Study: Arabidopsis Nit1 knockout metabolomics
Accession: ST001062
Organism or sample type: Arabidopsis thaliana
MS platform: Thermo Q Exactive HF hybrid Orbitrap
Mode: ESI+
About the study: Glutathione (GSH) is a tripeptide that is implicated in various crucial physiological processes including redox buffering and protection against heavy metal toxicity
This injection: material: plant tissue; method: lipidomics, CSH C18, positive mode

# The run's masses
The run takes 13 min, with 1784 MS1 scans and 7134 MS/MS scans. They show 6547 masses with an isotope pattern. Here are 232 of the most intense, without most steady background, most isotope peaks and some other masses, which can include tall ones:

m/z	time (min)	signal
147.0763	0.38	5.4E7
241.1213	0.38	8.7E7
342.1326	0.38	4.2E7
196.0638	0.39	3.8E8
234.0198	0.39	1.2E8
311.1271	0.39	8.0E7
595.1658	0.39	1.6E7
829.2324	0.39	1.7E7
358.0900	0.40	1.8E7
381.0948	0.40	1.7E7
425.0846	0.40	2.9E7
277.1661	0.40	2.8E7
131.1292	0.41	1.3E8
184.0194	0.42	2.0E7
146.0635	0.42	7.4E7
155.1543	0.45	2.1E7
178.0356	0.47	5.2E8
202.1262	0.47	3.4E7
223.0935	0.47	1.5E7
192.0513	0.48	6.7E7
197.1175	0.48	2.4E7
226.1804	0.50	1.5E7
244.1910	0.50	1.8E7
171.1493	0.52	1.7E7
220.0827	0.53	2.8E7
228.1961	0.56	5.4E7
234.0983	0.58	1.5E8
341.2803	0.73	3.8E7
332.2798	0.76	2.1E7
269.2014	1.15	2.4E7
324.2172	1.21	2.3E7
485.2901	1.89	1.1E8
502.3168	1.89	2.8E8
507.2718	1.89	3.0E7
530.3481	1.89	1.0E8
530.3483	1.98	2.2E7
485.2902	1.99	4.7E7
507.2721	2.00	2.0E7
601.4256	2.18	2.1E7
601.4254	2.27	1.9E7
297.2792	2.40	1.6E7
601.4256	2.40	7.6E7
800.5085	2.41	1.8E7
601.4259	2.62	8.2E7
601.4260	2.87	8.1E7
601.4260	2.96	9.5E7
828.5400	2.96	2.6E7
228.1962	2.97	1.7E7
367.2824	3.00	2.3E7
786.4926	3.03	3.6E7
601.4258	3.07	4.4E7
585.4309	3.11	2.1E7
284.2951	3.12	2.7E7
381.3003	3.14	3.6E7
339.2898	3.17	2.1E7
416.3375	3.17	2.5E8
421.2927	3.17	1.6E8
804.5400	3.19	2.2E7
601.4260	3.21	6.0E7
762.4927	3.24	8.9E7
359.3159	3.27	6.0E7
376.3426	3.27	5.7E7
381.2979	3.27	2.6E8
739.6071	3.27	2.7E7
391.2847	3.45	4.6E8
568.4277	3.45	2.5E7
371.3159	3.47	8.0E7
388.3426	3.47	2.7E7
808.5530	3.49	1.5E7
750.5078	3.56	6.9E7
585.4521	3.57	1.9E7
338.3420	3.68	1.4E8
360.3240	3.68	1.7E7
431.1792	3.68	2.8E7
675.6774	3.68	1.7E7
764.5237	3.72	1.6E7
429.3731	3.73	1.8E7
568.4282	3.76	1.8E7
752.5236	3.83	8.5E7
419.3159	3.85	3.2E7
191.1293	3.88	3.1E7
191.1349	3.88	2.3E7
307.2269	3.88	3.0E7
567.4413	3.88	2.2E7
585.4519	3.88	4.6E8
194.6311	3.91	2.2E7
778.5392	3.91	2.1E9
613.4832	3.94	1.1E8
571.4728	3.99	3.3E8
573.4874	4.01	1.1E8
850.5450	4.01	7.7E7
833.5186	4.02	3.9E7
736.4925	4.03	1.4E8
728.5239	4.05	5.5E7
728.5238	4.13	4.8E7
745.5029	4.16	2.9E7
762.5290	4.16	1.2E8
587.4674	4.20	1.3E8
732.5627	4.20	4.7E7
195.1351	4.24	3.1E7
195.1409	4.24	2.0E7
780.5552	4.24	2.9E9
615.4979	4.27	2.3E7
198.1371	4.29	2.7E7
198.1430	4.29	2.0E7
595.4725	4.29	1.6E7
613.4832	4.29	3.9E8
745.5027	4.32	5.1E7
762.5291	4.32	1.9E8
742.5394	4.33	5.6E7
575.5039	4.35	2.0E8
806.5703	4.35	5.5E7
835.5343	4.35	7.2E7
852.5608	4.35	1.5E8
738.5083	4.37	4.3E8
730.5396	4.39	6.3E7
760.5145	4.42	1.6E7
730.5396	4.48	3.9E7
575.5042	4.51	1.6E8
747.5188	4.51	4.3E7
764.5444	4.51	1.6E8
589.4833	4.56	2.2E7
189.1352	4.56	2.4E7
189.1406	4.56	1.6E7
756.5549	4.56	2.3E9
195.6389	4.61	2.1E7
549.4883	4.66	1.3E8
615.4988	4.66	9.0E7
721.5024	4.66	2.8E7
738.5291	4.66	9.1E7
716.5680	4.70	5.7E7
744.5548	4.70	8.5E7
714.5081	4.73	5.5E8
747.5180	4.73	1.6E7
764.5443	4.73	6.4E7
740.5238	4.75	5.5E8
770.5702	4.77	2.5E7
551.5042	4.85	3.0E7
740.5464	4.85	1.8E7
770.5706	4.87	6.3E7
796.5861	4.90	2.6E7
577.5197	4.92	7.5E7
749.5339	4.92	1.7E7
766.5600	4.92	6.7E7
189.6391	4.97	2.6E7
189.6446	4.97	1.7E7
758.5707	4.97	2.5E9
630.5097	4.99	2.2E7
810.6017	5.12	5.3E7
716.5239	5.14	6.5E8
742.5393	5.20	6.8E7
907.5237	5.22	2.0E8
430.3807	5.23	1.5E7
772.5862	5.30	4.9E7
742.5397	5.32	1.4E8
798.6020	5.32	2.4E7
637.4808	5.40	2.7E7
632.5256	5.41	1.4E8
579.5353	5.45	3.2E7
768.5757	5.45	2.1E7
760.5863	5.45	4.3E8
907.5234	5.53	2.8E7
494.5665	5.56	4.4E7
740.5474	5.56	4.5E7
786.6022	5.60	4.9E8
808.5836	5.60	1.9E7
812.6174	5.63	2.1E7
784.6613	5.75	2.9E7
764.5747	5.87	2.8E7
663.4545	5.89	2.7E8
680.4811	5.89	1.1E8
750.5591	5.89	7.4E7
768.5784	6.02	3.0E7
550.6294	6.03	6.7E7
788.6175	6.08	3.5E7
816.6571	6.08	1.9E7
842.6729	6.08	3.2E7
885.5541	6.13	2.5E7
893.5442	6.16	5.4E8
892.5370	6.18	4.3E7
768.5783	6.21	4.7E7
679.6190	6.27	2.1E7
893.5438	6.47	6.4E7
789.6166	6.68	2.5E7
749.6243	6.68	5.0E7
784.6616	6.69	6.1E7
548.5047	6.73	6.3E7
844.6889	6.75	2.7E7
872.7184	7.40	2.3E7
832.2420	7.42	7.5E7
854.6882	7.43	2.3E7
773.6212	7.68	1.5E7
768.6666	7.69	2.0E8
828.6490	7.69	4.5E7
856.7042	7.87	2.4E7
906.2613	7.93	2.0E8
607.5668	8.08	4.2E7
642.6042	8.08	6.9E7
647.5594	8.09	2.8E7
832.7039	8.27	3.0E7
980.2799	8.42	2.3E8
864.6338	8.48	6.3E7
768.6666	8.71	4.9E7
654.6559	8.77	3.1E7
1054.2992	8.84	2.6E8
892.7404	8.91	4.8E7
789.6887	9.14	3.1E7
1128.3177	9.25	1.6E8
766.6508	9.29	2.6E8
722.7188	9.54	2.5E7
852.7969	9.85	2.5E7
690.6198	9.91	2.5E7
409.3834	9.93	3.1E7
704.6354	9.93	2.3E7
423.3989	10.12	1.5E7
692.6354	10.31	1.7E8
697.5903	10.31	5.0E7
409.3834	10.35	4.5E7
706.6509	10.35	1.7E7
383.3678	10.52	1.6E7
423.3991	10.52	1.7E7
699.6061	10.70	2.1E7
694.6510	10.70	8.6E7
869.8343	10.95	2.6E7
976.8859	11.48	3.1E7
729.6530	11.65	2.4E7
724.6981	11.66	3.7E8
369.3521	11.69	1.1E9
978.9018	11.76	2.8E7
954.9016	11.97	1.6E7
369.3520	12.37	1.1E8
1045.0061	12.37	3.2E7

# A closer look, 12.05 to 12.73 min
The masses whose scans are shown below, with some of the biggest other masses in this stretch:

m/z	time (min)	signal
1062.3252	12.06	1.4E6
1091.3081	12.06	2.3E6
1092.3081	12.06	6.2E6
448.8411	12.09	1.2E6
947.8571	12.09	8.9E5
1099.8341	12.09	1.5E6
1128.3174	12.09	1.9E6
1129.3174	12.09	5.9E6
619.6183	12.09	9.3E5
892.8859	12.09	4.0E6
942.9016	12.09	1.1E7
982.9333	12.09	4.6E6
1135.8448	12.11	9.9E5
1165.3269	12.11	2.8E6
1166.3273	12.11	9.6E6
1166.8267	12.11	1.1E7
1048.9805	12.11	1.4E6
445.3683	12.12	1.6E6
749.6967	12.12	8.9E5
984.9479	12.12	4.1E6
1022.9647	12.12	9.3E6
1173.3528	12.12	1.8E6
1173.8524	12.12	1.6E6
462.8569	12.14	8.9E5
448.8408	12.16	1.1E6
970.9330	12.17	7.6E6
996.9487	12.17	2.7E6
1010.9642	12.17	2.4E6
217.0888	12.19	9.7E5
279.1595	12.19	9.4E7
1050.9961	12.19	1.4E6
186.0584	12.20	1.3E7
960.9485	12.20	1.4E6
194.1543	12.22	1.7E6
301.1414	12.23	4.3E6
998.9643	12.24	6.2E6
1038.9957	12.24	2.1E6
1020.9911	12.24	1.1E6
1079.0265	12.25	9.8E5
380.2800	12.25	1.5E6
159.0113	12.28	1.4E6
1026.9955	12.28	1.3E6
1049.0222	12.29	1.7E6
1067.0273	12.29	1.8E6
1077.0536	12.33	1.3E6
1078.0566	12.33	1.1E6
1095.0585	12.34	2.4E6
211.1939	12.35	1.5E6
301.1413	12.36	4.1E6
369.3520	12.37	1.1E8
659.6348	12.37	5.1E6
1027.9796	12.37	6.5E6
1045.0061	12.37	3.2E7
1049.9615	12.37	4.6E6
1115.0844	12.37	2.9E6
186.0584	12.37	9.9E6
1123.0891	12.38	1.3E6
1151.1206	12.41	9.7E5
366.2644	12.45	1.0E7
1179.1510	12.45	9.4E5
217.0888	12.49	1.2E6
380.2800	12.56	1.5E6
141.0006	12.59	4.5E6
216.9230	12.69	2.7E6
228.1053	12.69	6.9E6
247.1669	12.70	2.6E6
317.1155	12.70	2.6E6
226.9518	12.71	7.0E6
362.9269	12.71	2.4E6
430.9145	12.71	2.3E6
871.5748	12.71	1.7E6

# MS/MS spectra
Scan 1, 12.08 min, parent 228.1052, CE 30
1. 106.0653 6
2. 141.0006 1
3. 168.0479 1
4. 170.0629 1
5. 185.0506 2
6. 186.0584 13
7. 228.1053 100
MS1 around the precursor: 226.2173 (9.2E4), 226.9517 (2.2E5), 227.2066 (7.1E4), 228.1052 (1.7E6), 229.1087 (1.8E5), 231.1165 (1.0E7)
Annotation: Ranked ion formulas (unconfirmed): C11H18NO2S+, score 0.81. If right, neutral C11H17NO2S, [M+H]+. If C11H18NO2S+: assigned product ions: 186.0584 C8H12NO2S+, 170.0629 C8H12NOS+, 168.0479 C8H10NOS+, 141.0006 C6H5O2S+, 106.0653 C7H8N+. Mass differences fit C3H6 to 186.0584.

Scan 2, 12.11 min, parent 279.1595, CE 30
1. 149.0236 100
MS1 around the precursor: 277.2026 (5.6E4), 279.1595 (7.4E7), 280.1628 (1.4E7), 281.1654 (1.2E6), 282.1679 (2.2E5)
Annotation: Tentatively Dibutyl phthalate, CCCCOC(=O)c1ccccc1C(=O)OCCCC or a related isomer (C16H22O4, [M+H]+). Class: Benzene and substituted derivatives.
Possible structures for C16H22O4 [M+H]+ (probability): Dibutyl phthalate, CCCCOC(=O)c1ccccc1C(=O)OCCCC, p=48% | Diisobutyl phthalate, CC(C)COC(=O)c1ccccc1C(=O)OCC(C)C, p=6% | Octyl hydrogen phthalate, CCCCCCCCOC(=O)c1ccccc1C(=O)O, p=6% | something else, p=40%
Peaks: 149.0236 C8H5O3+

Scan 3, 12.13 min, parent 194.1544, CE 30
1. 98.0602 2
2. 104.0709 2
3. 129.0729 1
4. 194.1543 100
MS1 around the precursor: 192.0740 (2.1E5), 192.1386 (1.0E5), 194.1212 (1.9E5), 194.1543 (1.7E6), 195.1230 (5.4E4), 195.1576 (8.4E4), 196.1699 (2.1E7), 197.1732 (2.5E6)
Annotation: Composition C12H20NO+; not identified further. A better scan would help confirm this.

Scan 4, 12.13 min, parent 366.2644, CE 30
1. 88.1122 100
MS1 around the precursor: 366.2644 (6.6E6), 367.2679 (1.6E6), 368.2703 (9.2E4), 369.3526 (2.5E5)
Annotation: Tentative composition C21H36NO4+.
Peaks: 88.1122 C5H14N+

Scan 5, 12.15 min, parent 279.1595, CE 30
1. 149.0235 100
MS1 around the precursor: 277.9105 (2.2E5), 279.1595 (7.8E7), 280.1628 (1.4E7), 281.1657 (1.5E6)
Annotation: Tentatively Dibutyl phthalate, CCCCOC(=O)c1ccccc1C(=O)OCCCC or a related isomer (C16H22O4, [M+H]+). Class: Benzene and substituted derivatives.
Possible structures for C16H22O4 [M+H]+ (probability): Dibutyl phthalate, CCCCOC(=O)c1ccccc1C(=O)OCCCC, p=48% | Diisobutyl phthalate, CC(C)COC(=O)c1ccccc1C(=O)OCC(C)C, p=6% | Octyl hydrogen phthalate, CCCCCCCCOC(=O)c1ccccc1C(=O)O, p=6% | something else, p=40%
Peaks: 149.0235 C8H5O3+

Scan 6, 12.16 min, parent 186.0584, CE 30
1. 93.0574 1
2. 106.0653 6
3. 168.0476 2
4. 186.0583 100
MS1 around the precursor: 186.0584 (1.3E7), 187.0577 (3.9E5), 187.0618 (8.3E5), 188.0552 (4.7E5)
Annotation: Tentative composition C8H12NO2S+. The call may need more than this one scan.
Peaks: 93.0574 C6H7N+• | 106.0653 C7H8N+ | 168.0476 C8H10NOS+ | 186.0583 C8H12NO2S+ (precursor)

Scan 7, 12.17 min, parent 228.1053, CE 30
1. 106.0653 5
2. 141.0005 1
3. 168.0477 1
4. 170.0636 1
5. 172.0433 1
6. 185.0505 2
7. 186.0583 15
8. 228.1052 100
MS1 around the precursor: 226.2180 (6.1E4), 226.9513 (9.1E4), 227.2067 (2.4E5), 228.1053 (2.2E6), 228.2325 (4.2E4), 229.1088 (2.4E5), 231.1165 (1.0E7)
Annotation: Ranked ion formulas (unconfirmed): C11H18NO2S+, score 0.88. If right, neutral C11H17NO2S, [M+H]+. If C11H18NO2S+: peaks explained: 186.0583 C8H12NO2S+, 172.0433 C7H10NO2S+, 170.0636 C8H12NOS+, 168.0477 C8H10NOS+, 141.0005 C6H5O2S+, 106.0653 C7H8N+. Mass differences fit C3H6 to 186.0583.

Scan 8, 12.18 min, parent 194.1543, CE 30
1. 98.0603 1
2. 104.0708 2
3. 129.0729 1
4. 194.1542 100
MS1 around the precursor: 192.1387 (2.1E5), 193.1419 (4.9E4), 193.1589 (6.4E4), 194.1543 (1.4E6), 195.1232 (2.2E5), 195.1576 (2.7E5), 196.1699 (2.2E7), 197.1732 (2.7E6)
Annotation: Composition C12H20NO+; not identified further. A better scan would help confirm this.

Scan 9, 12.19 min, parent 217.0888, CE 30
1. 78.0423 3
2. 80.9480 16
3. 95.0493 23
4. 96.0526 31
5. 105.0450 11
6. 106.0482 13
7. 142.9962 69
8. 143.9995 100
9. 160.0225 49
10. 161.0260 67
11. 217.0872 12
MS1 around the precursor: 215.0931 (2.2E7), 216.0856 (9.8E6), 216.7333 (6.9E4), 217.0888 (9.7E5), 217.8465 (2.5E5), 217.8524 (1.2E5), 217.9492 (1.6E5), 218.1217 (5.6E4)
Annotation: Mass differences fit C4H8 to 161.0260. Low-mass fragments fit 95.0493 C6H7O+.

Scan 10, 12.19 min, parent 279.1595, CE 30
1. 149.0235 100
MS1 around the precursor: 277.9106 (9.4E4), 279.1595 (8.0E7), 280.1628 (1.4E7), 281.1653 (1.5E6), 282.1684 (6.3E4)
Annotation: Tentatively Dibutyl phthalate, CCCCOC(=O)c1ccccc1C(=O)OCCCC or a related isomer (C16H22O4, [M+H]+). Class: Benzene and substituted derivatives.
Possible structures for C16H22O4 [M+H]+ (probability): Dibutyl phthalate, CCCCOC(=O)c1ccccc1C(=O)OCCCC, p=48% | Diisobutyl phthalate, CC(C)COC(=O)c1ccccc1C(=O)OCC(C)C, p=7% | Octyl hydrogen phthalate, CCCCCCCCOC(=O)c1ccccc1C(=O)O, p=6% | Butyl isobutyl phthalate, CCCCOC(=O)c1ccccc1C(=O)OCC(C)C, p=3% | something else, p=36%
Peaks: 149.0235 C8H5O3+

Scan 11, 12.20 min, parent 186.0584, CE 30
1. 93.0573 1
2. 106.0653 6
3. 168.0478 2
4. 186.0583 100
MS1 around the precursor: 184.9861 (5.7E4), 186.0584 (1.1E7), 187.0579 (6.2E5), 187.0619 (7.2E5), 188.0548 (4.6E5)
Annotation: Tentative composition C8H12NO2S+. The call may need more than this one scan.
Peaks: 93.0573 C6H7N+• | 106.0653 C7H8N+ | 168.0478 C8H10NOS+ | 186.0583 C8H12NO2S+ (precursor)

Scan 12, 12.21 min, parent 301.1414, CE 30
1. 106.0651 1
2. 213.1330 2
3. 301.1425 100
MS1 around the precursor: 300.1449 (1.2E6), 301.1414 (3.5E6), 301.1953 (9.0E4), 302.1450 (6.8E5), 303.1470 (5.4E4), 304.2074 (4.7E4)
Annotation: Composition C16H22NaO4+; not identified further. This ion alone may not settle the call.

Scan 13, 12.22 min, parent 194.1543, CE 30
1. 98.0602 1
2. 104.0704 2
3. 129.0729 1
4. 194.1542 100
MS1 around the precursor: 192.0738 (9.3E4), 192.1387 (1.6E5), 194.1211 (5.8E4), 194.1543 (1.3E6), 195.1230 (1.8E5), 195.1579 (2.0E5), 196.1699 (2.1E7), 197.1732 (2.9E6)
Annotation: Composition C12H20NO+; not identified further. A better scan would help confirm this.

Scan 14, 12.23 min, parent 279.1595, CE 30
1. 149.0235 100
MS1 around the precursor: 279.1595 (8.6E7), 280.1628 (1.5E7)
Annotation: Tentatively Dibutyl phthalate, CCCCOC(=O)c1ccccc1C(=O)OCCCC or a related isomer (C16H22O4, [M+H]+). Class: Benzene and substituted derivatives.
Possible structures for C16H22O4 [M+H]+ (probability): Dibutyl phthalate, CCCCOC(=O)c1ccccc1C(=O)OCCCC, p=47% | Diisobutyl phthalate, CC(C)COC(=O)c1ccccc1C(=O)OCC(C)C, p=6% | Octyl hydrogen phthalate, CCCCCCCCOC(=O)c1ccccc1C(=O)O, p=5% | something else, p=42%
Peaks: 149.0235 C8H5O3+

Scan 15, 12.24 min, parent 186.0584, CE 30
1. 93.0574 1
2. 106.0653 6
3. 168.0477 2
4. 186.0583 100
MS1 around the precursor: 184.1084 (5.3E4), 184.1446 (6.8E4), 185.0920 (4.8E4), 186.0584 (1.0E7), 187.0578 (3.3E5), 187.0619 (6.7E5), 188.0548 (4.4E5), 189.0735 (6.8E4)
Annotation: Tentative composition C8H12NO2S+. The call may need more than this one scan.
Peaks: 93.0574 C6H7N+• | 106.0653 C7H8N+ | 168.0477 C8H10NOS+ | 186.0583 C8H12NO2S+ (precursor)

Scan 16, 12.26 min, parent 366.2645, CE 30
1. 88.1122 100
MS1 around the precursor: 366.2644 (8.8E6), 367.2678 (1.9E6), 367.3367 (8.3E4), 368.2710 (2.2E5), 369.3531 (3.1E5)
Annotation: Tentative composition C21H36NO4+.
Peaks: 88.1122 C5H14N+

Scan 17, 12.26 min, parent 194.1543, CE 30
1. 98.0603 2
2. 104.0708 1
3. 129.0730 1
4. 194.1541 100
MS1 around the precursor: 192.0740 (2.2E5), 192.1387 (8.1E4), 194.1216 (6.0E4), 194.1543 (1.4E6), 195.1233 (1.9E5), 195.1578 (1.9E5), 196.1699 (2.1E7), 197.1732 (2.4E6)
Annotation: Composition C12H20NO+; not identified further. A better scan would help confirm this.

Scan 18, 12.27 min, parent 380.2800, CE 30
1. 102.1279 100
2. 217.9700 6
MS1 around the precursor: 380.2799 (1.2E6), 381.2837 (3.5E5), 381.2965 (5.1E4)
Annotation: Tentative composition C22H38NO4+.
Peaks: 102.1279 C6H16N+

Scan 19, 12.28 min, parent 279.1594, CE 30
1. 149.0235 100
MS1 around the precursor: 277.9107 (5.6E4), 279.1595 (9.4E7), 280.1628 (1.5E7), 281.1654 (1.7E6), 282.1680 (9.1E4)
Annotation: Tentatively Dibutyl phthalate, CCCCOC(=O)c1ccccc1C(=O)OCCCC or a related isomer (C16H22O4, [M+H]+). Class: Benzene and substituted derivatives.
Possible structures for C16H22O4 [M+H]+ (probability): Dibutyl phthalate, CCCCOC(=O)c1ccccc1C(=O)OCCCC, p=47% | Diisobutyl phthalate, CC(C)COC(=O)c1ccccc1C(=O)OCC(C)C, p=6% | Octyl hydrogen phthalate, CCCCCCCCOC(=O)c1ccccc1C(=O)O, p=5% | something else, p=42%
Peaks: 149.0235 C8H5O3+

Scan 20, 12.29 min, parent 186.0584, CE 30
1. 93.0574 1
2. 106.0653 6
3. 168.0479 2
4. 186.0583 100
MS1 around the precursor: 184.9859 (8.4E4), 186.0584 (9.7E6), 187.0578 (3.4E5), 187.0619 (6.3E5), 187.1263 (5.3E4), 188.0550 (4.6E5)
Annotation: Tentative composition C8H12NO2S+. The call may need more than this one scan.
Peaks: 93.0574 C6H7N+• | 106.0653 C7H8N+ | 168.0479 C8H10NOS+ | 186.0583 C8H12NO2S+ (precursor)

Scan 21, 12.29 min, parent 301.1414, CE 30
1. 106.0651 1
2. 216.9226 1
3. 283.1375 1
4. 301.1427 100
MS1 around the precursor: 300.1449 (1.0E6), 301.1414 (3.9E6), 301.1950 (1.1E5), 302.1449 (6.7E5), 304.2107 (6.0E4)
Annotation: Composition C16H22NaO4+; not identified further. This ion alone may not settle the call.

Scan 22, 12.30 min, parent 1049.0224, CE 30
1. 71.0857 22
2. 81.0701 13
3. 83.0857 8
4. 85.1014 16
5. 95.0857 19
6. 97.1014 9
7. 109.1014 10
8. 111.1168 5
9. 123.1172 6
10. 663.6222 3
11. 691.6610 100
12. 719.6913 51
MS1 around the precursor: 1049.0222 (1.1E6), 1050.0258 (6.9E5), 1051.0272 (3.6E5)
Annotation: Tentative composition C67H134NO6+.
Peaks: 71.0857 C5H11+ | 81.0701 C6H9+ | 83.0857 C6H11+ | 85.1014 C6H13+ | 95.0857 C7H11+ | 97.1014 C7H13+ | 109.1014 C8H13+ | 111.1168 C8H15+ | 123.1172 C9H15+ | 691.6610 C45H87O4+ | 719.6913 C47H91O4+

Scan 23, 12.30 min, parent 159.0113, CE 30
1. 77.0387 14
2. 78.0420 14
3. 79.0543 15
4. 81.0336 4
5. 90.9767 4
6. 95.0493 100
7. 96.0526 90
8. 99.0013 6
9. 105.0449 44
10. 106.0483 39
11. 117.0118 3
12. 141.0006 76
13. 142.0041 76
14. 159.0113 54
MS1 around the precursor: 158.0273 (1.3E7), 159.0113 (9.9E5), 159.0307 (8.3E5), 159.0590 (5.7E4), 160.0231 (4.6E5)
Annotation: C6H6O3S, seen as [M+H]+; assigned to Benzenesulfonic acid, O=S(=O)(O)c1ccccc1. Some main peaks are unassigned, so the spectrum may be mixed.

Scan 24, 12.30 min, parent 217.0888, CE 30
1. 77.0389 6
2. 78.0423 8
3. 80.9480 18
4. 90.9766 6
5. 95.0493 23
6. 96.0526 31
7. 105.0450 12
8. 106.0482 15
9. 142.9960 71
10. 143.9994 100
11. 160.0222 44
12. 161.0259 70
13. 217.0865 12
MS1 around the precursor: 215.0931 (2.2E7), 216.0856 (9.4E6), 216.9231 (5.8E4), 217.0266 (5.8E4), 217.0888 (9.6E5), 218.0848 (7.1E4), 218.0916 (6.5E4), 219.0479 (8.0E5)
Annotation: Mass differences fit C4H8 to 161.0259. Low-mass fragments fit 95.0493 C6H7O+.

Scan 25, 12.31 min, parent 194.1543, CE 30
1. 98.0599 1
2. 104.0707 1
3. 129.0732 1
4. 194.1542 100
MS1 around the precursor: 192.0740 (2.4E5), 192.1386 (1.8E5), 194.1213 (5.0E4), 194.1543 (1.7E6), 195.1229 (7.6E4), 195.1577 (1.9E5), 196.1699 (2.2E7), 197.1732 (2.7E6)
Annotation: Composition C12H20NO+; not identified further. A better scan would help confirm this.

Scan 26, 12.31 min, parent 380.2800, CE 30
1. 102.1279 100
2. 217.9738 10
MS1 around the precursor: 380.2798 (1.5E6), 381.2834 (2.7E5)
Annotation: Tentative composition C22H38NO4+.
Peaks: 102.1279 C6H16N+

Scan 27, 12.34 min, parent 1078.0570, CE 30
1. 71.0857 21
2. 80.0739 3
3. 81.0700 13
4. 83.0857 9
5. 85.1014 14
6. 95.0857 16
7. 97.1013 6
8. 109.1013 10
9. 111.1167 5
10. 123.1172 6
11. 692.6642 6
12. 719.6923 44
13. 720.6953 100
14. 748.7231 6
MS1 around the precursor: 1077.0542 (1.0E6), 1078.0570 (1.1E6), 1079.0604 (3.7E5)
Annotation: Composition C69H138NO6+; not identified further. Class: Glycerolipids. What was isolated is the M+1 isotope of that ion.

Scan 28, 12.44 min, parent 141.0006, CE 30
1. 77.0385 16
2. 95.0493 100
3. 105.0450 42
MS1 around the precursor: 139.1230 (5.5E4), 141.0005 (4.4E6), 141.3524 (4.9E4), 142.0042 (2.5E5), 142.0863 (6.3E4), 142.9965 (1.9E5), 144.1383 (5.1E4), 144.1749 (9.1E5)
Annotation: Composition C6H5O2S+; not identified further. Some main peaks are unassigned, so the spectrum may be mixed.

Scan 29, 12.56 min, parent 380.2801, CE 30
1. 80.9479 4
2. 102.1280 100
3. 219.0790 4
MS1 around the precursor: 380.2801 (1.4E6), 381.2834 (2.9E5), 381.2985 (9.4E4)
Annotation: Composition C22H38NO4+; not identified further.
Peaks: 102.1280 C6H16N+

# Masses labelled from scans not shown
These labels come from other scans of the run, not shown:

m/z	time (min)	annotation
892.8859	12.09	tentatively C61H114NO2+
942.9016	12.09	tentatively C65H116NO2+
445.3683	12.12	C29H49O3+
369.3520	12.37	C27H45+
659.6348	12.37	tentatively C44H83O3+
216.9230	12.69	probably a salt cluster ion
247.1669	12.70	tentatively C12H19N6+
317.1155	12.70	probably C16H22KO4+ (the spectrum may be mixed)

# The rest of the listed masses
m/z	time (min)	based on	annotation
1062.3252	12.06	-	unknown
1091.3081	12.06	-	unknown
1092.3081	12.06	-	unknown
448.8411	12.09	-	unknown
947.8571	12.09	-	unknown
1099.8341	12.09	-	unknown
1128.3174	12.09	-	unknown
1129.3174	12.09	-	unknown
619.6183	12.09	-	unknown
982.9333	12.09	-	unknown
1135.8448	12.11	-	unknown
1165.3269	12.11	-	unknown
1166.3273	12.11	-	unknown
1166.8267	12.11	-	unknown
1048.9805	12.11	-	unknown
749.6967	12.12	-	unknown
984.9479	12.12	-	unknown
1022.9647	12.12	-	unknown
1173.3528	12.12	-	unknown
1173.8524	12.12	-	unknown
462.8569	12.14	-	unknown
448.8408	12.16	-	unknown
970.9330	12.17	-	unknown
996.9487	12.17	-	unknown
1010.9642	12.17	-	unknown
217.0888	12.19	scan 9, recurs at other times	unknown (perhaps background, or a peak's tail)
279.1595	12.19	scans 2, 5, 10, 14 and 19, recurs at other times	tentatively Dibutyl phthalate or an isomer, C16H22O4 [M+H]+, usually a lab contaminant (perhaps background, or a peak's tail)
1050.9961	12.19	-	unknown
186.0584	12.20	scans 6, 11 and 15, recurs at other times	tentatively C8H12NO2S+ (perhaps background, or a peak's tail)
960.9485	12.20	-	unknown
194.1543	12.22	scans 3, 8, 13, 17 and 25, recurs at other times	probably C12H20NO+ (perhaps background, or a peak's tail)
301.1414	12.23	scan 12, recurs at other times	probably C16H22NaO4+ (perhaps background, or a peak's tail)
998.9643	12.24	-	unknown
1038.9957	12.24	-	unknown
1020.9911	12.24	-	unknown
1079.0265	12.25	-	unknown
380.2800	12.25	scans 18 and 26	tentatively C22H38NO4+
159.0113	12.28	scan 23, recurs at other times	likely Benzenesulfonic acid, C6H6O3S [M+H]+ (the spectrum may be mixed), usually a lab contaminant (perhaps background, or a peak's tail)
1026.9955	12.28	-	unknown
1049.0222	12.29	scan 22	tentatively C67H134NO6+
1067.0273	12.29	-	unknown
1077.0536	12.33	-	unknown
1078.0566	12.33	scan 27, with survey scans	probably an isotope peak of 1077.0536
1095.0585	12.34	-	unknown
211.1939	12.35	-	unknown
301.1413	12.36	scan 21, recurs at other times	probably C16H22NaO4+ (perhaps background, or a peak's tail)
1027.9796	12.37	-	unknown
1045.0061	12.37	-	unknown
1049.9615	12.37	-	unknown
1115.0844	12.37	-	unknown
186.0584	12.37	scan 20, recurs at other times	tentatively C8H12NO2S+ (perhaps background, or a peak's tail)
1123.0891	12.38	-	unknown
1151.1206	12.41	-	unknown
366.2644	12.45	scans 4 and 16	tentatively C21H36NO4+
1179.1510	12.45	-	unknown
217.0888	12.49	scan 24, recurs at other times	unknown (perhaps background, or a peak's tail)
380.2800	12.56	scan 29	C22H38NO4+
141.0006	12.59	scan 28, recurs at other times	probably C6H5O2S+ (the spectrum may be mixed) (perhaps background, or a peak's tail)
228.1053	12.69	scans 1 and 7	unknown
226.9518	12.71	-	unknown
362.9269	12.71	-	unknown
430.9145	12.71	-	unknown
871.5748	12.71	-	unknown